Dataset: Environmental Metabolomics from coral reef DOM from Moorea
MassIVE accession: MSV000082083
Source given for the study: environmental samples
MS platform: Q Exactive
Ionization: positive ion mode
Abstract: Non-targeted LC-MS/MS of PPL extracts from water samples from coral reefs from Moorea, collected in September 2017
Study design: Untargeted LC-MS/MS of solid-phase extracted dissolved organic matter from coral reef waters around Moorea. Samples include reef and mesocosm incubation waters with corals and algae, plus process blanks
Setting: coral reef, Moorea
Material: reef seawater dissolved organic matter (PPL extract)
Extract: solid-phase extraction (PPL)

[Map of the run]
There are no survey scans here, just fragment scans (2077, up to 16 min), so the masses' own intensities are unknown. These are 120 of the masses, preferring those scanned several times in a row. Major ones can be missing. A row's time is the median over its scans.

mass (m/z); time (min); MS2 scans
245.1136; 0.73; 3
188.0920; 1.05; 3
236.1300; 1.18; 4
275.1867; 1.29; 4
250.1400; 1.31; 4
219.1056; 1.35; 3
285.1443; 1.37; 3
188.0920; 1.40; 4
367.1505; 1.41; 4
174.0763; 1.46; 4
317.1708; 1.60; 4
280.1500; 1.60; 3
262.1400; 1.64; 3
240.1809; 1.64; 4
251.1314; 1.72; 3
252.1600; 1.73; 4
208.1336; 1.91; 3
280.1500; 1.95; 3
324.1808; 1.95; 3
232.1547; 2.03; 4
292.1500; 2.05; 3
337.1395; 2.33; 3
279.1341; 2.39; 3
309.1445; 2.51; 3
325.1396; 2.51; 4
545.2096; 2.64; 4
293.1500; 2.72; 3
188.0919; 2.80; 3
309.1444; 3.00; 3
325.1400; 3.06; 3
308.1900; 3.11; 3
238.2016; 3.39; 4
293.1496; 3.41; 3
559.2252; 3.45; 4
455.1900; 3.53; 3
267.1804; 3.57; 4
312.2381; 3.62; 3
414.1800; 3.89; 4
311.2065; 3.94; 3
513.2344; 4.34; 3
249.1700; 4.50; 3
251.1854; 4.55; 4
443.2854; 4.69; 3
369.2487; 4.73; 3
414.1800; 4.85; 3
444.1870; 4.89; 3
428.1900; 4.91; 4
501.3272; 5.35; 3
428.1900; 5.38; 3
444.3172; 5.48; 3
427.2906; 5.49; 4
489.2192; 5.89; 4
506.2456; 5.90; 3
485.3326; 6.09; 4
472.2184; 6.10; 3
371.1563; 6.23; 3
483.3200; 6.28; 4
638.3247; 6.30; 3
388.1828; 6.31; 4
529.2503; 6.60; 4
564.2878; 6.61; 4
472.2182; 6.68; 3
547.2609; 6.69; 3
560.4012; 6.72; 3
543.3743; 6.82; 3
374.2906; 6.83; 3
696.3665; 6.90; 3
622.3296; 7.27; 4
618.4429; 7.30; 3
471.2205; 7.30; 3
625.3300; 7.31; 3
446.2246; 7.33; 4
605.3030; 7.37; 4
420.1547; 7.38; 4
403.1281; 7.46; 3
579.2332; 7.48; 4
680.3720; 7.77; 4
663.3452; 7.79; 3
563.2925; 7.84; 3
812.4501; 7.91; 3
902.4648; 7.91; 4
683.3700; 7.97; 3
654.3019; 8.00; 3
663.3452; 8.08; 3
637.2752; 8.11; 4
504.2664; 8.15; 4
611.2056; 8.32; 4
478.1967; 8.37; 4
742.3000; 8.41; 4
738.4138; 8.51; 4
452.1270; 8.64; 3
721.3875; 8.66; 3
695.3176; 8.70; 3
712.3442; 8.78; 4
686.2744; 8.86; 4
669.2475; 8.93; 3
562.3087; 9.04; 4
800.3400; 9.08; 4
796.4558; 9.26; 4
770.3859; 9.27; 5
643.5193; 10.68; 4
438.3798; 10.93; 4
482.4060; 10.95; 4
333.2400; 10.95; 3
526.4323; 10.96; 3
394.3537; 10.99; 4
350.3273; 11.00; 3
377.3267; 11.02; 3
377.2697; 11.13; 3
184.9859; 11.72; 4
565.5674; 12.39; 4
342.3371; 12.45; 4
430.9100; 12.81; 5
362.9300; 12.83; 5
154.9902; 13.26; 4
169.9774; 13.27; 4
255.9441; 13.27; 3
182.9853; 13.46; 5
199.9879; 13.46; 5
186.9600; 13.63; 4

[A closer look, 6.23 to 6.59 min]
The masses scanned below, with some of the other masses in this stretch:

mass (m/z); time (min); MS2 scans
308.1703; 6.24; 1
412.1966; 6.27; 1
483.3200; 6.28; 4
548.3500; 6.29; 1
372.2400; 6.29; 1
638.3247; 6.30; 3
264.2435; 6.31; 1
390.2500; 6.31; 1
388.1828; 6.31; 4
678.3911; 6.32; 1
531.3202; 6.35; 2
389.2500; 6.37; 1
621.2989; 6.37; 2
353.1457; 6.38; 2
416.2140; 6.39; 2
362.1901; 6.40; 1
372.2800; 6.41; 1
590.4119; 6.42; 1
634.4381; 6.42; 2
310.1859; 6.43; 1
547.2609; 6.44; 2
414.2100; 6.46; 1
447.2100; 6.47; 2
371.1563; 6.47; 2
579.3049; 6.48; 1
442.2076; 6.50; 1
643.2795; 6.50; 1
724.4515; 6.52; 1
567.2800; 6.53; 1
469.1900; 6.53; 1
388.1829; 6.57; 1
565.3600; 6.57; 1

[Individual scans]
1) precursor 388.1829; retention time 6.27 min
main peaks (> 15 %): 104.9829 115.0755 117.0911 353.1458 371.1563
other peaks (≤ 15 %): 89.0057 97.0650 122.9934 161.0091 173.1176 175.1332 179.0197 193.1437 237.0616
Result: Ion C15H34NO6S2+, likely [M+NH4]+ of C15H30O6S2; structure open.
Peak assignments: m/z 89.0057 C3H5OS+; m/z 97.0650 C6H9O+; m/z 115.0755 C6H11O2+; m/z 117.0911 C6H13O2+; m/z 173.1176 C9H17O3+; m/z 175.1332 C9H19O3+; m/z 179.0197 C6H11O2S2+; m/z 193.1437 C9H21O4+; m/z 353.1458 C15H29O5S2+; m/z 371.1563 C15H31O6S2+

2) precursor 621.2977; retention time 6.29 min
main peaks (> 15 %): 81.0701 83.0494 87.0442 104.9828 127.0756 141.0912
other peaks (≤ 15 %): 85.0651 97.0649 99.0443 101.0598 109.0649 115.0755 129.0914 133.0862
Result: Fragments with one fitting formula: 141.0912 C8H13O2+, 133.0862 C6H13O3+, 129.0914 C7H13O2+, 127.0756 C7H11O2+, 115.0755 C6H11O2+, 109.0649 C7H9O+, 101.0598 C5H9O2+, 99.0443 C5H7O2+, 97.0649 C6H9O+, 87.0442 C4H7O2+, 85.0651 C5H9O+, 83.0494 C5H7O+, 81.0701 C6H9+. Ranked ion formulas (unconfirmed): C26H53O12S2+, score 0.17. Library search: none.

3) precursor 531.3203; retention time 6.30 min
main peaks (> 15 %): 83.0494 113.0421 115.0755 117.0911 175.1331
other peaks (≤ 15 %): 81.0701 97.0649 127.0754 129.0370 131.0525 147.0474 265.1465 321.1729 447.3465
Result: Ranked ion formulas (unconfirmed): C24H51O10S+, score 0.69. Top candidate: [M+H]+ of C24H50O10S. Under C24H51O10S+: peaks explained: 265.1465 C12H25O4S+, 175.1331 C9H19O3+, 147.0474 C6H11O2S+, 131.0525 C6H11OS+, 129.0370 C6H9OS+, 127.0754 C7H11O2+, 117.0911 C6H13O2+, 115.0755 C6H11O2+, 113.0421 C6H9S+, 97.0649 C6H9O+, 83.0494 C5H7O+, 81.0701 C6H9+. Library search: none.

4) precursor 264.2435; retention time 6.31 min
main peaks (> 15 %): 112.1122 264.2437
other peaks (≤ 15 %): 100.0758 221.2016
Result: Ion formula probably C16H30N3+.
Peak assignments: m/z 112.1122 C7H14N+; m/z 221.2016 C14H25N2+; m/z 264.2437 C16H30N3+ (precursor)

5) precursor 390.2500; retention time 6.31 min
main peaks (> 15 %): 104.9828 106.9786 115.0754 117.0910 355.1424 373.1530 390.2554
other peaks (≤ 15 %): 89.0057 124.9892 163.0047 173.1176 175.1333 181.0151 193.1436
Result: Fragments with one fitting formula: 173.1176 C9H17O3+, 117.0910 C6H13O2+, 115.0754 C6H11O2+. No confident formula. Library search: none.

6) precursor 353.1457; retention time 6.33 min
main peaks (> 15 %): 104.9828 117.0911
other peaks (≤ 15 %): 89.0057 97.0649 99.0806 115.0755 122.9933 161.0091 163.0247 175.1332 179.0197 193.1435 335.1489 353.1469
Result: Appears at about the same time as scan 1, and together they fit one molecule, C15H30O6S2, as [M+NH4]+ there and [M+H-H2O]+ here. So this ion is probably C15H29O5S2+.
Peak assignments: m/z 89.0057 C3H5OS+; m/z 115.0755 C6H11O2+; m/z 117.0911 C6H13O2+; m/z 122.9933 C3H7OS2+; m/z 161.0091 C6H9OS2+; m/z 175.1332 C9H19O3+; m/z 179.0197 C6H11O2S2+; m/z 193.1435 C9H21O4+; m/z 353.1469 C15H29O5S2+ (precursor)

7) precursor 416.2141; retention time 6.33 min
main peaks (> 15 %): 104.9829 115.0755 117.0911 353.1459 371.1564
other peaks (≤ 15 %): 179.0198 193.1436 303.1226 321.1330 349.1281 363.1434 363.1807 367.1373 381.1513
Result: Mass differences fit C2H7N to 371.1564. Fragments with one fitting formula: 117.0911 C6H13O2+, 115.0755 C6H11O2+. No confident formula. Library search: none.

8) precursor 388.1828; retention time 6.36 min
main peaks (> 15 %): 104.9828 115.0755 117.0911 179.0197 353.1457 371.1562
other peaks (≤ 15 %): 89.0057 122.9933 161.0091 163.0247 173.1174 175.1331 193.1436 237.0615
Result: Ion C15H34NO6S2+, likely [M+NH4]+ of C15H30O6S2; structure open.
Peak assignments: m/z 89.0057 C3H5OS+; m/z 115.0755 C6H11O2+; m/z 117.0911 C6H13O2+; m/z 173.1174 C9H17O3+; m/z 175.1331 C9H19O3+; m/z 179.0197 C6H11O2S2+; m/z 193.1436 C9H21O4+; m/z 353.1457 C15H29O5S2+; m/z 371.1562 C15H31O6S2+

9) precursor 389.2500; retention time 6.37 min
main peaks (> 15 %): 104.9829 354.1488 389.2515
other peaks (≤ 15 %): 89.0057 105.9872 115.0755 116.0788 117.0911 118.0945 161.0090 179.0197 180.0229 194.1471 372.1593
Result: Fragments with one fitting formula: 117.0911 C6H13O2+, 115.0755 C6H11O2+. No confident formula. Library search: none.

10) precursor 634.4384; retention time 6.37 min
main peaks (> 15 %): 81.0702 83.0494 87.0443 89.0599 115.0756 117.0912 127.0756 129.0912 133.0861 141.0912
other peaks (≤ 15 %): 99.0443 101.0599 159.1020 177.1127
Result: Ion formula probably C29H64NO13+.
Peak assignments: m/z 81.0702 C6H9+; m/z 83.0494 C5H7O+; m/z 87.0443 C4H7O2+; m/z 89.0599 C4H9O2+; m/z 99.0443 C5H7O2+; m/z 101.0599 C5H9O2+; m/z 115.0756 C6H11O2+; m/z 117.0912 C6H13O2+; m/z 127.0756 C7H11O2+; m/z 129.0912 C7H13O2+; m/z 133.0861 C6H13O3+; m/z 141.0912 C8H13O2+; m/z 159.1020 C8H15O3+; m/z 177.1127 C8H17O4+

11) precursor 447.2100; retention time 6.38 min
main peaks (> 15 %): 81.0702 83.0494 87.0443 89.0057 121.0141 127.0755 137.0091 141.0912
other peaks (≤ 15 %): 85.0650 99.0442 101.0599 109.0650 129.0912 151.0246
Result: Fragments with one fitting formula: 141.0912 C8H13O2+, 129.0912 C7H13O2+, 127.0755 C7H11O2+, 109.0650 C7H9O+, 101.0599 C5H9O2+, 99.0442 C5H7O2+, 87.0443 C4H7O2+, 85.0650 C5H9O+, 83.0494 C5H7O+, 81.0702 C6H9+. No confident formula. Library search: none.

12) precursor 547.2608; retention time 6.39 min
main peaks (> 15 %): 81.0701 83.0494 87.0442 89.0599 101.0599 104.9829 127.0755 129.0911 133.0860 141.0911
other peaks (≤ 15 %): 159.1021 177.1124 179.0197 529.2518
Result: Ion formula probably C35H35N2O4+. The call may need more than this one scan.
Peak assignments: m/z 81.0701 C6H9+; m/z 83.0494 C5H7O+; m/z 87.0442 C4H7O2+; m/z 101.0599 C5H9O2+; m/z 127.0755 C7H11O2+; m/z 129.0911 C7H13O2+; m/z 141.0911 C8H13O2+; m/z 159.1021 C8H15O3+
Possible structures for C35H34N2O4 [M+H]+ (probability): O=C(NCCCCCNC(=O)OCC1c2ccccc2-c2ccccc21)OCC1c2ccccc2-c2ccccc21 (in silico) (0.12); none of these (0.88)

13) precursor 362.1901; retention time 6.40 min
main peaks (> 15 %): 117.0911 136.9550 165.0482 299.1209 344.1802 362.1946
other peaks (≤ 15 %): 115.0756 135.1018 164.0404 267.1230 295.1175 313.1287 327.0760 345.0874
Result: Ion formula probably C19H28N3O2S+.
Peak assignments: m/z 115.0756 C6H11O2+; m/z 117.0911 C6H13O2+; m/z 165.0482 C8H9N2S+; m/z 299.1209 C17H19N2OS+; m/z 344.1802 C19H26N3OS+

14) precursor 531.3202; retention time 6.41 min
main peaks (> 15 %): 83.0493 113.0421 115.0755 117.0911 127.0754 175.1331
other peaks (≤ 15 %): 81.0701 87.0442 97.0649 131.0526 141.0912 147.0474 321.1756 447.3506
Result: Ranked ion formulas (unconfirmed): C24H51O10S+, score 0.68. Top candidate: [M+H]+ of C24H50O10S. Under C24H51O10S+: fragments: 175.1331 C9H19O3+, 147.0474 C6H11O2S+, 141.0912 C8H13O2+, 131.0526 C6H11OS+, 127.0754 C7H11O2+, 117.0911 C6H13O2+, 115.0755 C6H11O2+, 113.0421 C6H9S+, 97.0649 C6H9O+, 87.0442 C4H7O2+, 83.0493 C5H7O+, 81.0701 C6H9+. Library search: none.

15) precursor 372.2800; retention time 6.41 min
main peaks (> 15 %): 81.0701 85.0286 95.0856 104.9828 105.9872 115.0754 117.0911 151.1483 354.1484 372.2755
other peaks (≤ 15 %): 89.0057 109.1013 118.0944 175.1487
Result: Fragments with one fitting formula: 151.1483 C11H19+, 117.0911 C6H13O2+, 115.0754 C6H11O2+, 109.1013 C8H13+, 95.0856 C7H11+, 85.0286 C4H5O2+, 81.0701 C6H9+. No confident formula. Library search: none.

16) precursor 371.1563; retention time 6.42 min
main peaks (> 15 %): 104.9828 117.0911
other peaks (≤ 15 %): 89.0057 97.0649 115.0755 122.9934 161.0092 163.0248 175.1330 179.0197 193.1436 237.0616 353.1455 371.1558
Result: Ion C15H31O6S2+, likely [M+H]+ of C15H30O6S2; structure open.
Peak assignments: m/z 89.0057 C3H5OS+; m/z 97.0649 C6H9O+; m/z 115.0755 C6H11O2+; m/z 117.0911 C6H13O2+; m/z 175.1330 C9H19O3+; m/z 179.0197 C6H11O2S2+; m/z 193.1436 C9H21O4+; m/z 353.1455 C15H29O5S2+; m/z 371.1558 C15H31O6S2+ (precursor)

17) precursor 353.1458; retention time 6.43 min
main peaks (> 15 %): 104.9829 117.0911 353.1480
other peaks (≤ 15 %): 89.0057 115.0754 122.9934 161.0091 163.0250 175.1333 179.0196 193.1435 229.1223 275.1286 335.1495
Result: Comes out with scan 1, and the two masses fit one molecule, C15H30O6S2, as [M+NH4]+ there and [M+H-H2O]+ here. The ion is then C15H29O5S2+.
Peak assignments: m/z 89.0057 C3H5OS+; m/z 115.0754 C6H11O2+; m/z 117.0911 C6H13O2+; m/z 122.9934 C3H7OS2+; m/z 161.0091 C6H9OS2+; m/z 163.0250 C6H11OS2+; m/z 175.1333 C9H19O3+; m/z 179.0196 C6H11O2S2+; m/z 193.1435 C9H21O4+; m/z 353.1480 C15H29O5S2+ (precursor)

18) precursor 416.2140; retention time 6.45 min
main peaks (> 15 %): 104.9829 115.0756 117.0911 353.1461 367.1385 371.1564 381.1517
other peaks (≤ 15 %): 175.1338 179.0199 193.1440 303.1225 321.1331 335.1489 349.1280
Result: Mass differences fit C2H7N to 371.1564. Fragments with one fitting formula: 117.0911 C6H13O2+, 115.0756 C6H11O2+. No confident formula. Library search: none.

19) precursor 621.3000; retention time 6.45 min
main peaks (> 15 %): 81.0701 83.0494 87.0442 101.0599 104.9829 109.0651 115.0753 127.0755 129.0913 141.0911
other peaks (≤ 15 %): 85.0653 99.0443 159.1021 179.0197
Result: Fragments with one fitting formula: 159.1021 C8H15O3+, 141.0911 C8H13O2+, 129.0913 C7H13O2+, 127.0755 C7H11O2+, 115.0753 C6H11O2+, 109.0651 C7H9O+, 101.0599 C5H9O2+, 99.0443 C5H7O2+, 87.0442 C4H7O2+, 85.0653 C5H9O+, 83.0494 C5H7O+, 81.0701 C6H9+. No confident formula. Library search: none.

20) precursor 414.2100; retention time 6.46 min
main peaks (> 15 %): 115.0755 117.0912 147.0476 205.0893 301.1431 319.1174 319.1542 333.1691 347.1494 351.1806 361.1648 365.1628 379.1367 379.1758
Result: Fragments with one fitting formula: 117.0912 C6H13O2+, 115.0755 C6H11O2+. No confident formula. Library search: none.

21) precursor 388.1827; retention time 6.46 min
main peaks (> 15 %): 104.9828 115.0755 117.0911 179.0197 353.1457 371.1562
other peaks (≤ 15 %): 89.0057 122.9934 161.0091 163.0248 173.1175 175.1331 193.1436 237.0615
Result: Ion C15H34NO6S2+, likely [M+NH4]+ of C15H30O6S2; structure open.
Peak assignments: m/z 89.0057 C3H5OS+; m/z 115.0755 C6H11O2+; m/z 117.0911 C6H13O2+; m/z 173.1175 C9H17O3+; m/z 175.1331 C9H19O3+; m/z 179.0197 C6H11O2S2+; m/z 193.1436 C9H21O4+; m/z 353.1457 C15H29O5S2+; m/z 371.1562 C15H31O6S2+

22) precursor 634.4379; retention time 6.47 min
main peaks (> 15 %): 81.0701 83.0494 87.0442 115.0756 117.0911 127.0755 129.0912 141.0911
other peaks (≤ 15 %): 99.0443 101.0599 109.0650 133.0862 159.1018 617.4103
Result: Ion C29H64NO13+, likely [M+NH4]+ of C29H60O13; structure open.
Peak assignments: m/z 81.0701 C6H9+; m/z 83.0494 C5H7O+; m/z 87.0442 C4H7O2+; m/z 99.0443 C5H7O2+; m/z 101.0599 C5H9O2+; m/z 109.0650 C7H9O+; m/z 115.0756 C6H11O2+; m/z 117.0911 C6H13O2+; m/z 127.0755 C7H11O2+; m/z 129.0912 C7H13O2+; m/z 133.0862 C6H13O3+; m/z 141.0911 C8H13O2+; m/z 159.1018 C8H15O3+; m/z 617.4103 C29H61O13+

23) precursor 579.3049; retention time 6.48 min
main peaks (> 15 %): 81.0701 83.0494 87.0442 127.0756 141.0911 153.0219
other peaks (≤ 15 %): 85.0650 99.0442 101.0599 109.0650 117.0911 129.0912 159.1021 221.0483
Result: Fragments with one fitting formula: 159.1021 C8H15O3+, 141.0911 C8H13O2+, 129.0912 C7H13O2+, 127.0756 C7H11O2+, 117.0911 C6H13O2+, 109.0650 C7H9O+, 101.0599 C5H9O2+, 99.0442 C5H7O2+, 87.0442 C4H7O2+, 85.0650 C5H9O+, 83.0494 C5H7O+, 81.0701 C6H9+. Ranked ion formulas (unconfirmed): C24H51O13S+, score 0.14. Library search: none.

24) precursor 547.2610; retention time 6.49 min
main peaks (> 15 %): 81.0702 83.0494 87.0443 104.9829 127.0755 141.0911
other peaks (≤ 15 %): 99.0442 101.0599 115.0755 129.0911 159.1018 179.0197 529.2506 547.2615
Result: Ranked ion formulas (unconfirmed): C23H47O10S2+, score 0.71. Top candidate: [M+H]+ of C23H46O10S2. Under C23H47O10S2+: assigned product ions: 529.2506 C23H45O9S2+, 159.1018 C8H15O3+, 141.0911 C8H13O2+, 129.0911 C7H13O2+, 127.0755 C7H11O2+, 115.0755 C6H11O2+, 101.0599 C5H9O2+, 99.0442 C5H7O2+, 87.0443 C4H7O2+, 83.0494 C5H7O+, 81.0702 C6H9+. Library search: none.

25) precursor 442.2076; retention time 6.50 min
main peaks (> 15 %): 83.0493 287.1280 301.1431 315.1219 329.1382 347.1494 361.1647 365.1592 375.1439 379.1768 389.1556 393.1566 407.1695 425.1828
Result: Composition C21H32NO9+; not identified further.
Peak assignments: m/z 83.0493 C5H7O+; m/z 301.1431 C18H21O4+; m/z 329.1382 C19H21O5+; m/z 347.1494 C19H23O6+; m/z 361.1647 C20H25O6+; m/z 365.1592 C19H25O7+; m/z 375.1439 C20H23O7+; m/z 379.1768 C20H27O7+; m/z 407.1695 C21H27O8+

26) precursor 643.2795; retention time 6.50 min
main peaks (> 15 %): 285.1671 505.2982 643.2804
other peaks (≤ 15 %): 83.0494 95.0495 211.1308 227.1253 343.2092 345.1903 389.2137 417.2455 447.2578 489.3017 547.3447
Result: Fragments with one fitting formula: 83.0494 C5H7O+. No confident formula. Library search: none.

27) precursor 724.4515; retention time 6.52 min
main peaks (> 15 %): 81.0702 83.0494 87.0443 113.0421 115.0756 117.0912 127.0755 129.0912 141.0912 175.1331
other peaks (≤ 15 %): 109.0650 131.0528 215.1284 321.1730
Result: Fragments with one fitting formula: 141.0912 C8H13O2+, 129.0912 C7H13O2+, 127.0755 C7H11O2+, 117.0912 C6H13O2+, 115.0756 C6H11O2+, 109.0650 C7H9O+, 87.0443 C4H7O2+, 83.0494 C5H7O+, 81.0702 C6H9+. No confident formula. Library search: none.

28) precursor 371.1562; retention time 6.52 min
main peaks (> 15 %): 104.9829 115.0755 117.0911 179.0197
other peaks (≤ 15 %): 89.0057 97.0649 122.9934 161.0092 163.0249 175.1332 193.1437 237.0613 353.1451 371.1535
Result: Ion C15H31O6S2+, likely [M+H]+ of C15H30O6S2; structure open.
Peak assignments: m/z 89.0057 C3H5OS+; m/z 97.0649 C6H9O+; m/z 115.0755 C6H11O2+; m/z 117.0911 C6H13O2+; m/z 175.1332 C9H19O3+; m/z 179.0197 C6H11O2S2+; m/z 193.1437 C9H21O4+; m/z 353.1451 C15H29O5S2+; m/z 371.1535 C15H31O6S2+ (precursor)

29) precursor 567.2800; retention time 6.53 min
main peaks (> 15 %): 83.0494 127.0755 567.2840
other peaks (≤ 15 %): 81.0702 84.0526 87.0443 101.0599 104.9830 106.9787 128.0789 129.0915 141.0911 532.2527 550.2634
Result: Fragments with one fitting formula: 141.0911 C8H13O2+, 129.0915 C7H13O2+, 127.0755 C7H11O2+, 101.0599 C5H9O2+, 87.0443 C4H7O2+, 83.0494 C5H7O+, 81.0702 C6H9+. No confident formula. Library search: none.

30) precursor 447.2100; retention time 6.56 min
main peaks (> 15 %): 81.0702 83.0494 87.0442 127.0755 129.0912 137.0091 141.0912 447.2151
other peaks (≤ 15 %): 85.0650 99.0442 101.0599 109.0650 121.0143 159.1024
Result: Fragments with one fitting formula: 141.0912 C8H13O2+, 129.0912 C7H13O2+, 127.0755 C7H11O2+, 109.0650 C7H9O+, 101.0599 C5H9O2+, 99.0442 C5H7O2+, 87.0442 C4H7O2+, 85.0650 C5H9O+, 83.0494 C5H7O+, 81.0702 C6H9+. Ranked ion formulas (unconfirmed): C18H31N4O9+, score 0.15. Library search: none.

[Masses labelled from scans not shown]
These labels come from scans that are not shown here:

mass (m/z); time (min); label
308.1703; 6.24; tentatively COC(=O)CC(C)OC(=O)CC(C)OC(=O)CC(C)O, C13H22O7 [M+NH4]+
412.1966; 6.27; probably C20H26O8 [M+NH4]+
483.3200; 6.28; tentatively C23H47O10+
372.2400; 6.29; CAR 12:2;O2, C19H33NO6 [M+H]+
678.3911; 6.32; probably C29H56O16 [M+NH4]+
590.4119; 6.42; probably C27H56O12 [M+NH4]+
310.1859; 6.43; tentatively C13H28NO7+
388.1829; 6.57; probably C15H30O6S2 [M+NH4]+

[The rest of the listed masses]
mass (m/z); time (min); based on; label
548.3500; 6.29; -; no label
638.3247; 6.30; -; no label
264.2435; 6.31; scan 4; tentatively C16H30N3+
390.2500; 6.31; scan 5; no label
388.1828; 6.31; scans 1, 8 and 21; probably C15H30O6S2 [M+NH4]+
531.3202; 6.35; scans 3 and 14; no label
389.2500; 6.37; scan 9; no label
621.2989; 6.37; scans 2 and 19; no label
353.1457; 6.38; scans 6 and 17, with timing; probably [M+H-H2O]+ of the molecule that gives 388.1828 (C15H30O6S2)
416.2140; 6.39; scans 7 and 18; no label
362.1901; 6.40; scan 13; tentatively C19H28N3O2S+
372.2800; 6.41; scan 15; no label
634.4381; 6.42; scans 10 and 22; probably C29H60O13 [M+NH4]+
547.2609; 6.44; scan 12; tentatively C35H35N2O4+
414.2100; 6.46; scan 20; no label
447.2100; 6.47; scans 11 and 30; no label
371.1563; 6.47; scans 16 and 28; probably C15H30O6S2 [M+H]+
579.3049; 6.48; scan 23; no label
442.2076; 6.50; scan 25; C21H32NO9+
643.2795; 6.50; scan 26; no label
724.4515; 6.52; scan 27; no label
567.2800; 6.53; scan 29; no label
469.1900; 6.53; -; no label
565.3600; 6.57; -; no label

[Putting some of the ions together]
- At 6.31 min, 2 masses probably come from one molecule, C15H30O6S2: 388.1828 [M+NH4]+ and 353.1457 [M+H-H2O]+.